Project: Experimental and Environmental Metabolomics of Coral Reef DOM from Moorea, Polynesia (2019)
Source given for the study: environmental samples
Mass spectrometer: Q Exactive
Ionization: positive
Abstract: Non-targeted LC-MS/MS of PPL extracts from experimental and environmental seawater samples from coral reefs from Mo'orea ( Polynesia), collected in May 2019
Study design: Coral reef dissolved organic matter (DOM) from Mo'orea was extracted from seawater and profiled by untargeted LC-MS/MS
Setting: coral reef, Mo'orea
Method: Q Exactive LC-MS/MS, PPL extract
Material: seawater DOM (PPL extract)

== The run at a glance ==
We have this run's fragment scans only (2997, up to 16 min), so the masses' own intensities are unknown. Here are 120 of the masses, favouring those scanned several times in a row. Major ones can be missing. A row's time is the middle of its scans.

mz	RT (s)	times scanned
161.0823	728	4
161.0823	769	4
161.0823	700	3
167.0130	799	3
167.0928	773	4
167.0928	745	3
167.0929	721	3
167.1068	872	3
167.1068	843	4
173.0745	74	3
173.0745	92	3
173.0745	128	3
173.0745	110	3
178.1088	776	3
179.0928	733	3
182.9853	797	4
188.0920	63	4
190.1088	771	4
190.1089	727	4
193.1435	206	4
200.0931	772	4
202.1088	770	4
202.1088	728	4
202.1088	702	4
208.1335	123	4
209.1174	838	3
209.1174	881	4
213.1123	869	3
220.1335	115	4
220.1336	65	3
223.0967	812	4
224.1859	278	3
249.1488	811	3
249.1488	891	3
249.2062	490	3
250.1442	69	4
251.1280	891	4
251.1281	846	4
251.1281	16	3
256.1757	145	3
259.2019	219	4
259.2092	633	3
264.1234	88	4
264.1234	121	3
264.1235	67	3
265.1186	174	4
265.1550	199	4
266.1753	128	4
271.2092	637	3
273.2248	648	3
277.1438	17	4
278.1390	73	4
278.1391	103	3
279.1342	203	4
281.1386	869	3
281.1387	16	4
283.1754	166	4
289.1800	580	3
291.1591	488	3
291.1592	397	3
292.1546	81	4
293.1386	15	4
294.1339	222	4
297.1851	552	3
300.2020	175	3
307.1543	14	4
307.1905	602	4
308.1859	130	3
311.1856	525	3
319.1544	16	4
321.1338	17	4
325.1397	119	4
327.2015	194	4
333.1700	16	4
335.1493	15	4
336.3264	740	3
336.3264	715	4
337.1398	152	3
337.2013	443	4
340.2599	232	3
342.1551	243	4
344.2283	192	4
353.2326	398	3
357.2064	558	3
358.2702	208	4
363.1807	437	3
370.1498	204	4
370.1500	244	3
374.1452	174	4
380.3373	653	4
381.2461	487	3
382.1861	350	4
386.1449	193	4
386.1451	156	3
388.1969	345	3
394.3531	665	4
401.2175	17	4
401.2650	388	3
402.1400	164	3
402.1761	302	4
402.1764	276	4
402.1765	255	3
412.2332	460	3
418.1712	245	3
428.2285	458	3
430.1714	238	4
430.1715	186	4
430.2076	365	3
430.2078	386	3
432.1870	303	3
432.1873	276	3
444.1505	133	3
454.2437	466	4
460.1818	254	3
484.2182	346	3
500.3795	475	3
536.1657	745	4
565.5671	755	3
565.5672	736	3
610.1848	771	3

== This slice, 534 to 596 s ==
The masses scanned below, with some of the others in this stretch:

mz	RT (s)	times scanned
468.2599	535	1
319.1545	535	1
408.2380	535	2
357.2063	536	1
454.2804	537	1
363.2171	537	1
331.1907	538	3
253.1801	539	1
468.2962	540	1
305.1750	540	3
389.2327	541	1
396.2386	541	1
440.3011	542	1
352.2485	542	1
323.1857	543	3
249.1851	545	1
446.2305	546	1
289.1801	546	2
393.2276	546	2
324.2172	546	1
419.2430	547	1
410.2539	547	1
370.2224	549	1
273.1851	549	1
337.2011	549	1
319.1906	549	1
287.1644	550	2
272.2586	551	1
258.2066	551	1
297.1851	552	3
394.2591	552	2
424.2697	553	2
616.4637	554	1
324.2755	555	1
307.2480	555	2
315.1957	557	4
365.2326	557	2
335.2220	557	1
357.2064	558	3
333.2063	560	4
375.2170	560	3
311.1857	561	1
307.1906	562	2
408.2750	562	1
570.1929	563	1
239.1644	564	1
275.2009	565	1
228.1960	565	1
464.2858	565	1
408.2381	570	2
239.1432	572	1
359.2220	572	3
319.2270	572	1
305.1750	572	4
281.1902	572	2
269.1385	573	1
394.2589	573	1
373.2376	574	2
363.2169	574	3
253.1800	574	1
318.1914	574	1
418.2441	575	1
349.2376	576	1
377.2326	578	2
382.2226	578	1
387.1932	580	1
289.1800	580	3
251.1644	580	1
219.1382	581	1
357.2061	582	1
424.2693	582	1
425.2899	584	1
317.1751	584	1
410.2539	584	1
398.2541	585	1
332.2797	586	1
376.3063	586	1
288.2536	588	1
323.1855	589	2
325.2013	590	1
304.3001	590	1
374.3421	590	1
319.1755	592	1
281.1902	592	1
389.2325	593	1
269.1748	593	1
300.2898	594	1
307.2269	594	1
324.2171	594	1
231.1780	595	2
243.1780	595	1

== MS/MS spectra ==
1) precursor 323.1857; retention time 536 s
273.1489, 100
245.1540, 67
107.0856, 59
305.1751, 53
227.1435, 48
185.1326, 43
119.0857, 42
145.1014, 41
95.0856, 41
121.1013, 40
Likely formula C18H26O5 ([M+H]+, ion C18H27O5+). Estimated probability 0.88.
Peak assignments: 95.0856 C7H11+; 107.0856 C8H11+; 119.0857 C9H11+; 185.1326 C14H17+; 227.1435 C16H19O+; 245.1540 C16H21O2+ (C2H6O3 lost); 273.1489 C17H21O3+; 305.1751 C18H25O4+ (H2O lost)

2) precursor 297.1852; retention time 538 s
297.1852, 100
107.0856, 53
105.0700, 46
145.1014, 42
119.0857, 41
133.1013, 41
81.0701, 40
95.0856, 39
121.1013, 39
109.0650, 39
The ion is C20H25O2+. Estimated probability 0.99.
Peak assignments: 81.0701 C6H9+; 95.0856 C7H11+; 105.0700 C8H9+; 107.0856 C8H11+; 109.0650 C7H9O+; 119.0857 C9H11+; 297.1852 C20H25O2+ (precursor)

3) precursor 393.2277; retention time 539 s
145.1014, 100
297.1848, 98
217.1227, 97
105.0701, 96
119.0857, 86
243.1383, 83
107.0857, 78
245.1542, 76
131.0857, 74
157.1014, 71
Likely formula C22H32O6 ([M+H]+, ion C22H33O6+). Estimated probability 0.84.
Peak assignments: 105.0701 C8H9+; 107.0857 C8H11+; 119.0857 C9H11+; 131.0857 C10H11+; 157.1014 C12H13+; 217.1227 C14H17O2+; 243.1383 C16H19O2+; 245.1542 C16H21O2+; 297.1848 C20H25O2+

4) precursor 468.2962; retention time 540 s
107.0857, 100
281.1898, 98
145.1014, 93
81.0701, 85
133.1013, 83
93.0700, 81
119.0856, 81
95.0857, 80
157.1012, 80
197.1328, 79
Likely formula C25H38O7 ([M+NH4]+, ion C25H42NO7+). Estimated probability 0.99.
Peak assignments: 81.0701 C6H9+; 93.0700 C7H9+; 95.0857 C7H11+; 107.0857 C8H11+; 119.0856 C9H11+; 157.1012 C12H13+; 197.1328 C15H17+

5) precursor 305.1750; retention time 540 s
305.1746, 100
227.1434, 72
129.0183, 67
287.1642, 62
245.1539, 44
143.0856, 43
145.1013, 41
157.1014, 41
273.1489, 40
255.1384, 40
The ion is C18H25O4+. Estimated probability 1.00.
Peak assignments: 129.0183 C5H5O4+; 143.0856 C11H11+; 157.1014 C12H13+; 227.1434 C16H19O+ (C2H6O3 lost); 245.1539 C16H21O2+ (C2H4O2 lost); 255.1384 C17H19O2+; 273.1489 C17H21O3+ (CH4O lost); 287.1642 C18H23O3+ (H2O lost); 305.1746 C18H25O4+ (precursor)

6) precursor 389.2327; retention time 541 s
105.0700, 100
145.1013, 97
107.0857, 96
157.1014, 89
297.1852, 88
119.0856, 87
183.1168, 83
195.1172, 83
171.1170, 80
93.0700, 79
Best ion formula, uncertain: C23H33O5+. Estimated probability 0.78.
Peak assignments: 93.0700 C7H9+; 105.0700 C8H9+; 107.0857 C8H11+; 119.0856 C9H11+; 157.1014 C12H13+; 171.1170 C13H15+; 183.1168 C14H15+; 195.1172 C15H15+; 297.1852 C20H25O2+ (C3H8O3 lost)

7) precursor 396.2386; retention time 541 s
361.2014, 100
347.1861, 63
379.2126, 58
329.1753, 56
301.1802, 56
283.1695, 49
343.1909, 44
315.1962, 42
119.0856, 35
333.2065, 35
Likely formula C21H30O6 ([M+NH4]+, ion C21H34NO6+). Estimated probability 0.96.
Peak assignments: 119.0856 C9H11+; 283.1695 C19H23O2+; 301.1802 C19H25O3+; 315.1962 C20H27O3+; 329.1753 C20H25O4+; 333.2065 C20H29O4+ (CH5NO2 lost); 343.1909 C21H27O4+ (2 H2O + NH3 lost); 347.1861 C20H27O5+; 361.2014 C21H29O5+ (H2O + NH3 lost); 379.2126 C21H31O6+ (NH3 lost)

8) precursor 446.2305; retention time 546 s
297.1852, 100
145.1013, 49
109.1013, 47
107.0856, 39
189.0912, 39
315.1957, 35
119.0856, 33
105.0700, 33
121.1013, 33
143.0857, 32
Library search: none. Formula candidates: C21H37NO7P+, score 0.78. The first would be C21H36NO7P as [M+H]+. Assuming C21H37NO7P+: fragments: 315.1957 C20H27O3+, 297.1852 C20H25O2+, 189.0912 C12H13O2+, 143.0857 C11H11+, 119.0856 C9H11+, 109.1013 C8H13+, 107.0856 C8H11+, 105.0700 C8H9+.

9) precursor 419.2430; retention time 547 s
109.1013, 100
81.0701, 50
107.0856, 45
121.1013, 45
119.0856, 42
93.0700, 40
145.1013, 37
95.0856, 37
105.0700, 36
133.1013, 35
The ion is C24H35O6+. Estimated probability 0.99.
Peak assignments: 81.0701 C6H9+; 93.0700 C7H9+; 95.0856 C7H11+; 105.0700 C8H9+; 107.0856 C8H11+; 109.1013 C8H13+; 119.0856 C9H11+

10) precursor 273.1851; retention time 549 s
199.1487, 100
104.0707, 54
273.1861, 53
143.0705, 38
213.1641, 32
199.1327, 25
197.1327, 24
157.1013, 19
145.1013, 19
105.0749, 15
The ion is C18H25O2+. Estimated probability 0.98.
Peak assignments: 157.1013 C12H13+; 197.1327 C15H17+ (C3H8O2 lost); 199.1487 C15H19+ (C3H6O2 lost); 213.1641 C16H21+ (C2H4O2 lost); 273.1861 C18H25O2+ (precursor)

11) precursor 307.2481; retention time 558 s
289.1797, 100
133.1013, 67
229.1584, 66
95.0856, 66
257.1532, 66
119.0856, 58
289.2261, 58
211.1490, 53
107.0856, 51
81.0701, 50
The ion is C16H35O5+. This scan alone may not settle the call.

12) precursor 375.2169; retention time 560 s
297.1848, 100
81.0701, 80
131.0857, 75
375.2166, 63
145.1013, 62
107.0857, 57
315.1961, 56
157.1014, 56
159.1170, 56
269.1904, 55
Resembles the [M+H]+ spectrum of 5-[5-(acetyloxymethyl)-1,2,4a-trimethyl-7-oxo-3,4,8,8a-tetrahydro-2H-naphthalen-1-yl]-3-methylpentanoic acid (CC(=O)OCC1=CC(=O)CC2C1(C)CCC(C)C2(C)CCC(C)CC(=O)O, m/z 379.2479); the precursor differs by -H4. Formula C22H30O5, [M+H]+. The formula is firmer than the structure.
Peak assignments: 81.0701 C6H9+; 107.0857 C8H11+; 131.0857 C10H11+; 157.1014 C12H13+; 159.1170 C12H15+; 269.1904 C19H25O+; 297.1848 C20H25O2+ (C2H6O3 lost); 315.1961 C20H27O3+ (C2H4O2 lost); 375.2166 C22H31O5+ (precursor)

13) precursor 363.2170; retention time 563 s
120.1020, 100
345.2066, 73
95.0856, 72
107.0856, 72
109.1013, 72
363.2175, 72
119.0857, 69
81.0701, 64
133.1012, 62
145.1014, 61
The ion is C21H31O5+. Estimated probability 1.00.
Peak assignments: 81.0701 C6H9+; 95.0856 C7H11+; 107.0856 C8H11+; 109.1013 C8H13+; 119.0857 C9H11+; 345.2066 C21H29O4+ (H2O lost); 363.2175 C21H31O5+ (precursor)

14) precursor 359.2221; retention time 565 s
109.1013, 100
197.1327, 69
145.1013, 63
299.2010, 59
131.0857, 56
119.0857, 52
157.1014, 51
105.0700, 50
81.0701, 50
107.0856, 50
The ion is C22H31O4+. Estimated probability 1.00.
Peak assignments: 81.0701 C6H9+; 105.0700 C8H9+; 107.0856 C8H11+; 109.1013 C8H13+; 119.0857 C9H11+; 131.0857 C10H11+; 157.1014 C12H13+; 197.1327 C15H17+; 299.2010 C20H27O2+ (C2H4O2 lost)

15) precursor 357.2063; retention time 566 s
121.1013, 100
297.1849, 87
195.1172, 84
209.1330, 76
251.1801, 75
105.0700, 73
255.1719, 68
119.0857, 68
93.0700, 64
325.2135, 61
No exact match. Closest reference: Iloprost, CC#CCC(C)C(O)C=CC1C(O)CC2CC(=CCCCC(=O)O)CC21 ([M+H-H2O]+ 343.2268), shifted by +13.9793 (+O -H2). That gives C22H29O4+. The formula is firmer than the structure.
Peak assignments: 93.0700 C7H9+; 105.0700 C8H9+; 119.0857 C9H11+; 195.1172 C15H15+; 209.1330 C16H17+

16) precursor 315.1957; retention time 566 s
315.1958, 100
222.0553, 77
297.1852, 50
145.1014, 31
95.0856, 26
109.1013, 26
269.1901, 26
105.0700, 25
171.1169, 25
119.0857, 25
The ion is C20H27O3+. Estimated probability 1.00.
Peak assignments: 95.0856 C7H11+; 105.0700 C8H9+; 109.1013 C8H13+; 119.0857 C9H11+; 171.1169 C13H15+; 269.1901 C19H25O+ (CH2O2 lost); 297.1852 C20H25O2+ (H2O lost); 315.1958 C20H27O3+ (precursor)

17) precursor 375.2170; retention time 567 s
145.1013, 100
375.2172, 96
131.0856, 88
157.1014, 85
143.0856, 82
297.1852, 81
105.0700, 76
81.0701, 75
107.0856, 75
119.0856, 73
Level 3: related to the [M+H-H2O]+ ion of NX2 toxin, CC(=O)OC1CC2(C)C3(CO3)C1OC1C=C(C)CC(O)C12CO, with +C5H8 (+68.0626 Da). That gives C22H31O5+. The formula is firmer than the structure.
Peak assignments: 81.0701 C6H9+; 105.0700 C8H9+; 119.0856 C9H11+; 131.0856 C10H11+; 143.0856 C11H11+; 157.1014 C12H13+; 297.1852 C20H25O2+ (C2H6O3 lost); 375.2172 C22H31O5+ (precursor)

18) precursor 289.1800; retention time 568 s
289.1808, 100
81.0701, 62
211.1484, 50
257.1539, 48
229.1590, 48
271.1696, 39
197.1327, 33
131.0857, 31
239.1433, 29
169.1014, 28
The ion is C18H25O3+. Estimated probability 1.00.
Peak assignments: 81.0701 C6H9+; 131.0857 C10H11+; 169.1014 C13H13+; 197.1327 C15H17+ (C3H8O3 lost); 211.1484 C16H19+ (C2H6O3 lost); 229.1590 C16H21O+ (C2H4O2 lost); 239.1433 C17H19O+; 257.1539 C17H21O2+ (CH4O lost); 271.1696 C18H23O2+ (H2O lost); 289.1808 C18H25O3+ (precursor)

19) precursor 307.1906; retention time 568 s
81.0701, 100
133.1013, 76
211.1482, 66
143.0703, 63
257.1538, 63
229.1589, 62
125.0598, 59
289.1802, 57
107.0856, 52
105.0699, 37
The ion is C18H27O4+. Estimated probability 1.00.
Peak assignments: 81.0701 C6H9+; 105.0699 C8H9+; 107.0856 C8H11+; 125.0598 C7H9O2+; 143.0703 C7H11O3+; 211.1482 C16H19+; 229.1589 C16H21O+ (C2H6O3 lost); 257.1538 C17H21O2+; 289.1802 C18H25O3+ (H2O lost)

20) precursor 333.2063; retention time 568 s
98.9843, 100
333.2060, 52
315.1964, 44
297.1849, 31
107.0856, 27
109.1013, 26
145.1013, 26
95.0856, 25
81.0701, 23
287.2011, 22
The ion is C20H29O4+. Estimated probability 1.00.
Peak assignments: 81.0701 C6H9+; 95.0856 C7H11+; 107.0856 C8H11+; 109.1013 C8H13+; 287.2011 C19H27O2+ (CH2O2 lost); 297.1849 C20H25O2+ (2 H2O lost); 315.1964 C20H27O3+ (H2O lost); 333.2060 C20H29O4+ (precursor)

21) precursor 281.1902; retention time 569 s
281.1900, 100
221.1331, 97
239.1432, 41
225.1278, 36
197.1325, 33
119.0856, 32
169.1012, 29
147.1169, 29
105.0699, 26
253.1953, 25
The ion is C20H25O+. Estimated probability 1.00.
Peak assignments: 105.0699 C8H9+; 119.0856 C9H11+; 147.1169 C11H15+; 169.1012 C13H13+; 197.1325 C15H17+ (C5H8O lost); 221.1331 C17H17+ (C3H8O lost); 225.1278 C16H17O+ (C4H8 lost); 239.1432 C17H19O+ (C3H6 lost); 253.1953 C19H25+ (CO lost); 281.1900 C20H25O+ (precursor)

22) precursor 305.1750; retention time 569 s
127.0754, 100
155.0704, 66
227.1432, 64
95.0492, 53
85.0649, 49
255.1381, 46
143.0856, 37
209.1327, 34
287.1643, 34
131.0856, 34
The ion is C18H25O4+. Estimated probability 1.00.
Peak assignments: 85.0649 C5H9O+; 95.0492 C6H7O+; 127.0754 C7H11O2+; 131.0856 C10H11+; 143.0856 C11H11+; 155.0704 C8H11O3+; 209.1327 C16H17+; 227.1432 C16H19O+ (C2H6O3 lost); 255.1381 C17H19O2+; 287.1643 C18H23O3+ (H2O lost)

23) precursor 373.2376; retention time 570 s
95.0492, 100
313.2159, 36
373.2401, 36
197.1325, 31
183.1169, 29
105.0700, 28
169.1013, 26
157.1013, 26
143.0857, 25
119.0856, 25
The ion is C23H33O4+. Estimated probability 1.00.
Peak assignments: 95.0492 C6H7O+; 105.0700 C8H9+; 119.0856 C9H11+; 143.0857 C11H11+; 157.1013 C12H13+; 169.1013 C13H13+; 183.1169 C14H15+; 197.1325 C15H17+; 313.2159 C21H29O2+ (C2H4O2 lost); 373.2401 C23H33O4+ (precursor)

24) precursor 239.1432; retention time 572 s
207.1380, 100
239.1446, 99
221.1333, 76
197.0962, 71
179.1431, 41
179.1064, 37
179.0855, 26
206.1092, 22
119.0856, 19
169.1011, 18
The ion is C17H19O+. Estimated probability 0.96.
Peak assignments: 119.0856 C9H11+; 169.1011 C13H13+ (C4H6O lost); 179.0855 C14H11+ (C3H8O lost); 197.0962 C14H13O+ (C3H6 lost); 206.1092 C16H14+•; 221.1333 C17H17+ (H2O lost); 239.1446 C17H19O+ (precursor)

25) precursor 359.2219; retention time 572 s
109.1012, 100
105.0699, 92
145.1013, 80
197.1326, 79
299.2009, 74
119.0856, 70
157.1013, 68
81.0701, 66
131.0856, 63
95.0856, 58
The ion is C22H31O4+. Estimated probability 1.00.
Peak assignments: 81.0701 C6H9+; 95.0856 C7H11+; 105.0699 C8H9+; 109.1012 C8H13+; 119.0856 C9H11+; 131.0856 C10H11+; 157.1013 C12H13+; 197.1326 C15H17+; 299.2009 C20H27O2+ (C2H4O2 lost)

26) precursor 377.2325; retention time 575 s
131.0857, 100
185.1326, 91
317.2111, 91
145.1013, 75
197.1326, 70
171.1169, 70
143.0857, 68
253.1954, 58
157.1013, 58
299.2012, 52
Likely formula C22H32O5 ([M+H]+, ion C22H33O5+). Estimated probability 0.83.
Peak assignments: 131.0857 C10H11+; 143.0857 C11H11+; 157.1013 C12H13+; 171.1169 C13H15+; 185.1326 C14H17+; 197.1326 C15H17+; 253.1954 C19H25+; 299.2012 C20H27O2+ (C2H6O3 lost); 317.2111 C20H29O3+ (C2H4O2 lost)

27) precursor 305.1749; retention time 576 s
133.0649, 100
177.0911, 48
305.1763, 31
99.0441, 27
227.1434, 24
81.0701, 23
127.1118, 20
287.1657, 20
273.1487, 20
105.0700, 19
The ion is C18H25O4+. Estimated probability 0.99.
Peak assignments: 81.0701 C6H9+; 99.0441 C5H7O2+; 105.0700 C8H9+; 127.1118 C8H15O+; 133.0649 C9H9O+; 177.0911 C11H13O2+; 227.1434 C16H19O+ (C2H6O3 lost); 273.1487 C17H21O3+ (CH4O lost); 305.1763 C18H25O4+ (precursor)

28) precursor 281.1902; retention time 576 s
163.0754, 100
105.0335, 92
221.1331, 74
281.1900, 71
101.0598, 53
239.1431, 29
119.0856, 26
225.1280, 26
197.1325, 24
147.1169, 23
Best ion formula, uncertain: C20H25O+. Estimated probability 0.80.
Peak assignments: 105.0335 C7H5O+; 119.0856 C9H11+; 147.1169 C11H15+; 197.1325 C15H17+ (C5H8O lost); 221.1331 C17H17+ (C3H8O lost); 225.1280 C16H17O+ (C4H8 lost); 239.1431 C17H19O+ (C3H6 lost); 281.1900 C20H25O+ (precursor)

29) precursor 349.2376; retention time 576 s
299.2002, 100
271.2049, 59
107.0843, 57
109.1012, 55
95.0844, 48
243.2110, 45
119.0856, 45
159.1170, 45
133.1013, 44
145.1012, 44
Likely formula C21H32O4 ([M+H]+, ion C21H33O4+). Estimated probability 0.85.
Peak assignments: 109.1012 C8H13+; 119.0856 C9H11+; 159.1170 C12H15+; 243.2110 C18H27+; 299.2002 C20H27O2+

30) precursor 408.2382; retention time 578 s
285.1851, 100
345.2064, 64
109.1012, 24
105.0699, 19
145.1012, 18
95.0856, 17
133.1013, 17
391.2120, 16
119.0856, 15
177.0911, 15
Likely formula C22H30O6 ([M+NH4]+, ion C22H34NO6+). Estimated probability 0.99.
Peak assignments: 95.0856 C7H11+; 105.0699 C8H9+; 109.1012 C8H13+; 119.0856 C9H11+; 177.0911 C11H13O2+; 285.1851 C19H25O2+; 345.2064 C21H29O4+ (CH5NO2 lost); 391.2120 C22H31O6+ (NH3 lost)

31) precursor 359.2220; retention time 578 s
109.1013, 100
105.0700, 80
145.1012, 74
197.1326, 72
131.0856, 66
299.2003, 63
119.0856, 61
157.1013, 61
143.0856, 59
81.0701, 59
Level 3: related to the [M+H-H2O]+ ion of 7-hydroxy-1,4a-dimethyl-9-oxo-7-propan-2-yl-2,3,4,4b,5,6,10,10a-octahydrophenanthrene-1-carboxylic acid, CC(C)C1(O)C=C2C(=O)CC3C(C)(C(=O)O)CCCC3(C)C2CC1, with +C2H2O (+42.0106 Da). Ion formula C22H31O4+. Suggests an acetyl group added. The scaffold is a hypothesis.
Peak assignments: 81.0701 C6H9+; 105.0700 C8H9+; 109.1013 C8H13+; 119.0856 C9H11+; 131.0856 C10H11+; 143.0856 C11H11+; 157.1013 C12H13+; 197.1326 C15H17+; 299.2003 C20H27O2+ (C2H4O2 lost)

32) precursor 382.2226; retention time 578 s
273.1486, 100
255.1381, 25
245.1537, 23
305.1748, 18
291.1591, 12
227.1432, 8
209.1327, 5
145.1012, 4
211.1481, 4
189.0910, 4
Likely formula C20H28O6 ([M+NH4]+, ion C20H32NO6+). Estimated probability 0.98.
Peak assignments: 189.0910 C12H13O2+; 209.1327 C16H17+; 245.1537 C16H21O2+; 255.1381 C17H19O2+; 273.1486 C17H21O3+; 291.1591 C17H23O4+ (C3H9NO2 lost); 305.1748 C18H25O4+ (C2H7NO2 lost)

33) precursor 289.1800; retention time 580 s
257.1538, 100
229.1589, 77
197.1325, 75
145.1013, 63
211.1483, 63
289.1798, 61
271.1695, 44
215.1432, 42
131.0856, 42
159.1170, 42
The ion is C18H25O3+. Estimated probability 1.00.
Peak assignments: 131.0856 C10H11+; 159.1170 C12H15+; 197.1325 C15H17+ (C3H8O3 lost); 211.1483 C16H19+ (C2H6O3 lost); 215.1432 C15H19O+ (C3H6O2 lost); 229.1589 C16H21O+ (C2H4O2 lost); 257.1538 C17H21O2+ (CH4O lost); 271.1695 C18H23O2+ (H2O lost); 289.1798 C18H25O3+ (precursor)

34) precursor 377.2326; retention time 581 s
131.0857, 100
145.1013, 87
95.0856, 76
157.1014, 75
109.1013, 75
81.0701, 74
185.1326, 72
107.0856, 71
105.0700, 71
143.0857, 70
Likely formula C22H32O5 ([M+H]+, ion C22H33O5+). Estimated probability 0.83.
Peak assignments: 81.0701 C6H9+; 95.0856 C7H11+; 105.0700 C8H9+; 107.0856 C8H11+; 109.1013 C8H13+; 131.0857 C10H11+; 143.0857 C11H11+; 157.1014 C12H13+; 185.1326 C14H17+

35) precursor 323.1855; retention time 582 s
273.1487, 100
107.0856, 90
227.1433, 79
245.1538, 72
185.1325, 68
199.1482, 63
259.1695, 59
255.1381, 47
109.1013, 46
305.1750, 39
Likely formula C18H26O5 ([M+H]+, ion C18H27O5+). Estimated probability 0.86.
Peak assignments: 107.0856 C8H11+; 109.1013 C8H13+; 185.1325 C14H17+; 199.1482 C15H19+; 227.1433 C16H19O+; 245.1538 C16H21O2+ (C2H6O3 lost); 255.1381 C17H19O2+; 259.1695 C17H23O2+ (CH2O2 + H2O lost); 273.1487 C17H21O3+; 305.1750 C18H25O4+ (H2O lost)

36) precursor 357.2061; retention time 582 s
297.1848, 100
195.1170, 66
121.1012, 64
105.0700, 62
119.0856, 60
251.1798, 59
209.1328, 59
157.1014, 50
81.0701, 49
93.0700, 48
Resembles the [M+H-H2O]+ spectrum of Iloprost (CC#CCC(C)C(O)C=CC1C(O)CC2CC(=CCCCC(=O)O)CC21, m/z 343.2268); the precursor differs by +O -H2. Ion formula C22H29O4+. The formula is firmer than the structure.
Peak assignments: 81.0701 C6H9+; 93.0700 C7H9+; 105.0700 C8H9+; 119.0856 C9H11+; 157.1014 C12H13+; 195.1170 C15H15+; 209.1328 C16H17+

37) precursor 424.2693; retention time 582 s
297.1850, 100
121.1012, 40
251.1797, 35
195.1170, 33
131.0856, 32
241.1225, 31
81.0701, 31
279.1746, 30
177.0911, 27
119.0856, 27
Likely formula C23H34O6 ([M+NH4]+, ion C23H38NO6+). Estimated probability 0.99.
Peak assignments: 81.0701 C6H9+; 119.0856 C9H11+; 131.0856 C10H11+; 177.0911 C11H13O2+; 195.1170 C15H15+; 279.1746 C20H23O+; 297.1850 C20H25O2+

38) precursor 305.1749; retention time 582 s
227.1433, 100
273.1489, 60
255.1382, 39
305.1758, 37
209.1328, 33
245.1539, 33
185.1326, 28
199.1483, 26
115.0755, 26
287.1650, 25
The ion is C18H25O4+. Estimated probability 1.00.
Peak assignments: 115.0755 C6H11O2+; 185.1326 C14H17+; 199.1483 C15H19+; 209.1328 C16H17+; 227.1433 C16H19O+ (C2H6O3 lost); 245.1539 C16H21O2+ (C2H4O2 lost); 255.1382 C17H19O2+; 273.1489 C17H21O3+ (CH4O lost); 287.1650 C18H23O3+ (H2O lost); 305.1758 C18H25O4+ (precursor)

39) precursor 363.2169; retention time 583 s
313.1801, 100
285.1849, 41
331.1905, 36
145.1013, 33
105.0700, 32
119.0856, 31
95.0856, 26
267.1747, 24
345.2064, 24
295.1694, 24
Likely formula C21H30O5 ([M+H]+, ion C21H31O5+). Estimated probability 0.90.
Peak assignments: 95.0856 C7H11+; 105.0700 C8H9+; 119.0856 C9H11+; 267.1747 C19H23O+; 285.1849 C19H25O2+ (C2H6O3 lost); 295.1694 C20H23O2+; 313.1801 C20H25O3+; 331.1905 C20H27O4+ (CH4O lost); 345.2064 C21H29O4+ (H2O lost)

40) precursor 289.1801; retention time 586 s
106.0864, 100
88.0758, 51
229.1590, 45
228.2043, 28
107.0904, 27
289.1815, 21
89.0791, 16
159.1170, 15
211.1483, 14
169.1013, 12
Best ion formula, uncertain: C18H25O3+.

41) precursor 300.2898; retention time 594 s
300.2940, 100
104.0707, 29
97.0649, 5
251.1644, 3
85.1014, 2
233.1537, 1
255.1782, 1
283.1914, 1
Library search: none. Formula candidates: C18H38NO2+, score 0.58. The first would be C18H37NO2 as [M+H]+. Assuming C18H38NO2+: fragment formulas: 104.0707 C4H10NO2+, 97.0649 C6H9O+, 85.1014 C6H13+.

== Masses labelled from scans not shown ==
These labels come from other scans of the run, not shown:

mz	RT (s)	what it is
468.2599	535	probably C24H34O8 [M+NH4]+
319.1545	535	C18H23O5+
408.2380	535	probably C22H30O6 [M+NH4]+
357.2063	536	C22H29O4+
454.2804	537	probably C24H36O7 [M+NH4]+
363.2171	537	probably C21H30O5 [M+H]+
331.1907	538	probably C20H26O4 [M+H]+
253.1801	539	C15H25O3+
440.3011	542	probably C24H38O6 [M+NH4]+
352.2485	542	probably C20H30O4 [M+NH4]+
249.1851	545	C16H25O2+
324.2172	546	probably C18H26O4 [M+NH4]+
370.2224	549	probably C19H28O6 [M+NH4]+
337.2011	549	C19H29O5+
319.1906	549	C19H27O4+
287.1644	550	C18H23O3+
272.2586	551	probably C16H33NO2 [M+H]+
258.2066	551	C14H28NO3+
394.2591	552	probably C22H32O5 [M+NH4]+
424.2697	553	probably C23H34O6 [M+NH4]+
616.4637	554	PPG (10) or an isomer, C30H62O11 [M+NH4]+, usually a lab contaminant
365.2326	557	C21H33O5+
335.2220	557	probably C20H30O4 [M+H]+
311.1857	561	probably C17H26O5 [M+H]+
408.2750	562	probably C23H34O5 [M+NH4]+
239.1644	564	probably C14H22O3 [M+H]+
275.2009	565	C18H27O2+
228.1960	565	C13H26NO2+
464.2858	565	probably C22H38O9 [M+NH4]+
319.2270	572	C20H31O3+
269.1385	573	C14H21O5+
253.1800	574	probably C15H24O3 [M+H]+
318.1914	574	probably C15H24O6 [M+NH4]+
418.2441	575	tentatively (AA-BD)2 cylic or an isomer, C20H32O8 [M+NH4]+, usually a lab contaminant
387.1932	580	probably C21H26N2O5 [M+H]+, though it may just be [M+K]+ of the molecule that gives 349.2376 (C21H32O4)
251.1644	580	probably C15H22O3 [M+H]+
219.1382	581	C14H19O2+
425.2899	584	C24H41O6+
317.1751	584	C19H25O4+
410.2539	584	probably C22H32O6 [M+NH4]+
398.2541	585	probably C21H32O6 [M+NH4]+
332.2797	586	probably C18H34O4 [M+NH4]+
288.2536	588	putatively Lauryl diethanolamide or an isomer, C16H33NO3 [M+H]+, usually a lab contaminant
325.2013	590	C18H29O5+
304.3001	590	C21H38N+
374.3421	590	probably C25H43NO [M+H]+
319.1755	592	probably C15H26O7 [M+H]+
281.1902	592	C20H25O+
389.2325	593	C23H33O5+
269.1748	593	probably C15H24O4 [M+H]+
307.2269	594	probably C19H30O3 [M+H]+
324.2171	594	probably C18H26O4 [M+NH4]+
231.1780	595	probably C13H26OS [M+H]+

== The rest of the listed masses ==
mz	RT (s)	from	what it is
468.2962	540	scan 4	probably C25H38O7 [M+NH4]+
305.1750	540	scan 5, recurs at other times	C18H25O4+ (perhaps background, or a peak's tail)
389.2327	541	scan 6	tentatively C23H33O5+
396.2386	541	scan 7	probably C21H30O6 [M+NH4]+
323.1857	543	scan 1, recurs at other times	probably C18H26O5 [M+H]+ (perhaps background, or a peak's tail)
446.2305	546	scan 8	unlabelled
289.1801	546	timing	probably [M+H-H2O]+ of the molecule that gives 324.2172 (C18H26O4)
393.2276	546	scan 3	probably C22H32O6 [M+H]+
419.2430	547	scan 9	C24H35O6+
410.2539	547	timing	probably [M+NH4]+ of the molecule that gives 393.2276 (C22H32O6)
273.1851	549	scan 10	C18H25O2+
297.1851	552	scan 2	C20H25O2+
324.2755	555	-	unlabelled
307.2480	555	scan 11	probably C16H35O5+
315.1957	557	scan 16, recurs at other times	C20H27O3+ (perhaps background, or a peak's tail)
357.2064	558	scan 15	C22H29O4+
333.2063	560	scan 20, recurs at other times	C20H29O4+ (perhaps background, or a peak's tail)
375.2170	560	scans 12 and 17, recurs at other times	probably C22H30O5 [M+H]+ (perhaps background, or a peak's tail)
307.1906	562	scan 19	C18H27O4+
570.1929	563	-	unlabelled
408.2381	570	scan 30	probably C22H30O6 [M+NH4]+
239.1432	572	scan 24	C17H19O+
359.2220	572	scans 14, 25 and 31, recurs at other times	C22H31O4+ (perhaps background, or a peak's tail)
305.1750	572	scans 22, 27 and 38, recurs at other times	C18H25O4+ (perhaps background, or a peak's tail)
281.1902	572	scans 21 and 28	C20H25O+
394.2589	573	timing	probably [M+NH4]+ of the molecule that gives 377.2326 (C22H32O5)
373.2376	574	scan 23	C23H33O4+
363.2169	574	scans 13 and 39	probably C21H30O5 [M+H]+
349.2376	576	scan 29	probably C21H32O4 [M+H]+
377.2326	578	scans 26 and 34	probably C22H32O5 [M+H]+
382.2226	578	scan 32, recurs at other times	probably C20H28O6 [M+NH4]+ (perhaps background, or a peak's tail)
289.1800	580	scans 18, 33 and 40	C18H25O3+
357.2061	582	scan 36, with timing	probably [M+H-2H2O]+ of the molecule that gives 410.2539 (C22H32O6)
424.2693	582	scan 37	probably C23H34O6 [M+NH4]+
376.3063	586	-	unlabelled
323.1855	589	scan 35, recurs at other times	probably C18H26O5 [M+H]+ (perhaps background, or a peak's tail)
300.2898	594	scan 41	unlabelled
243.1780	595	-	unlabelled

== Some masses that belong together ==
- At 546 s, 2 masses probably come from one molecule, C22H32O6: 393.2276 [M+H]+ and 410.2539 [M+NH4]+.
- At 546 s, 2 masses probably come from one molecule, C18H26O4: 324.2172 [M+NH4]+ and 289.1801 [M+H-H2O]+.
- At 578 s, 2 masses probably come from one molecule, C22H32O5: 377.2326 [M+H]+ and 394.2589 [M+NH4]+.
- At 584 s, 2 masses probably come from one molecule, C22H32O6: 410.2539 [M+NH4]+ and 357.2061 [M+H-2H2O]+.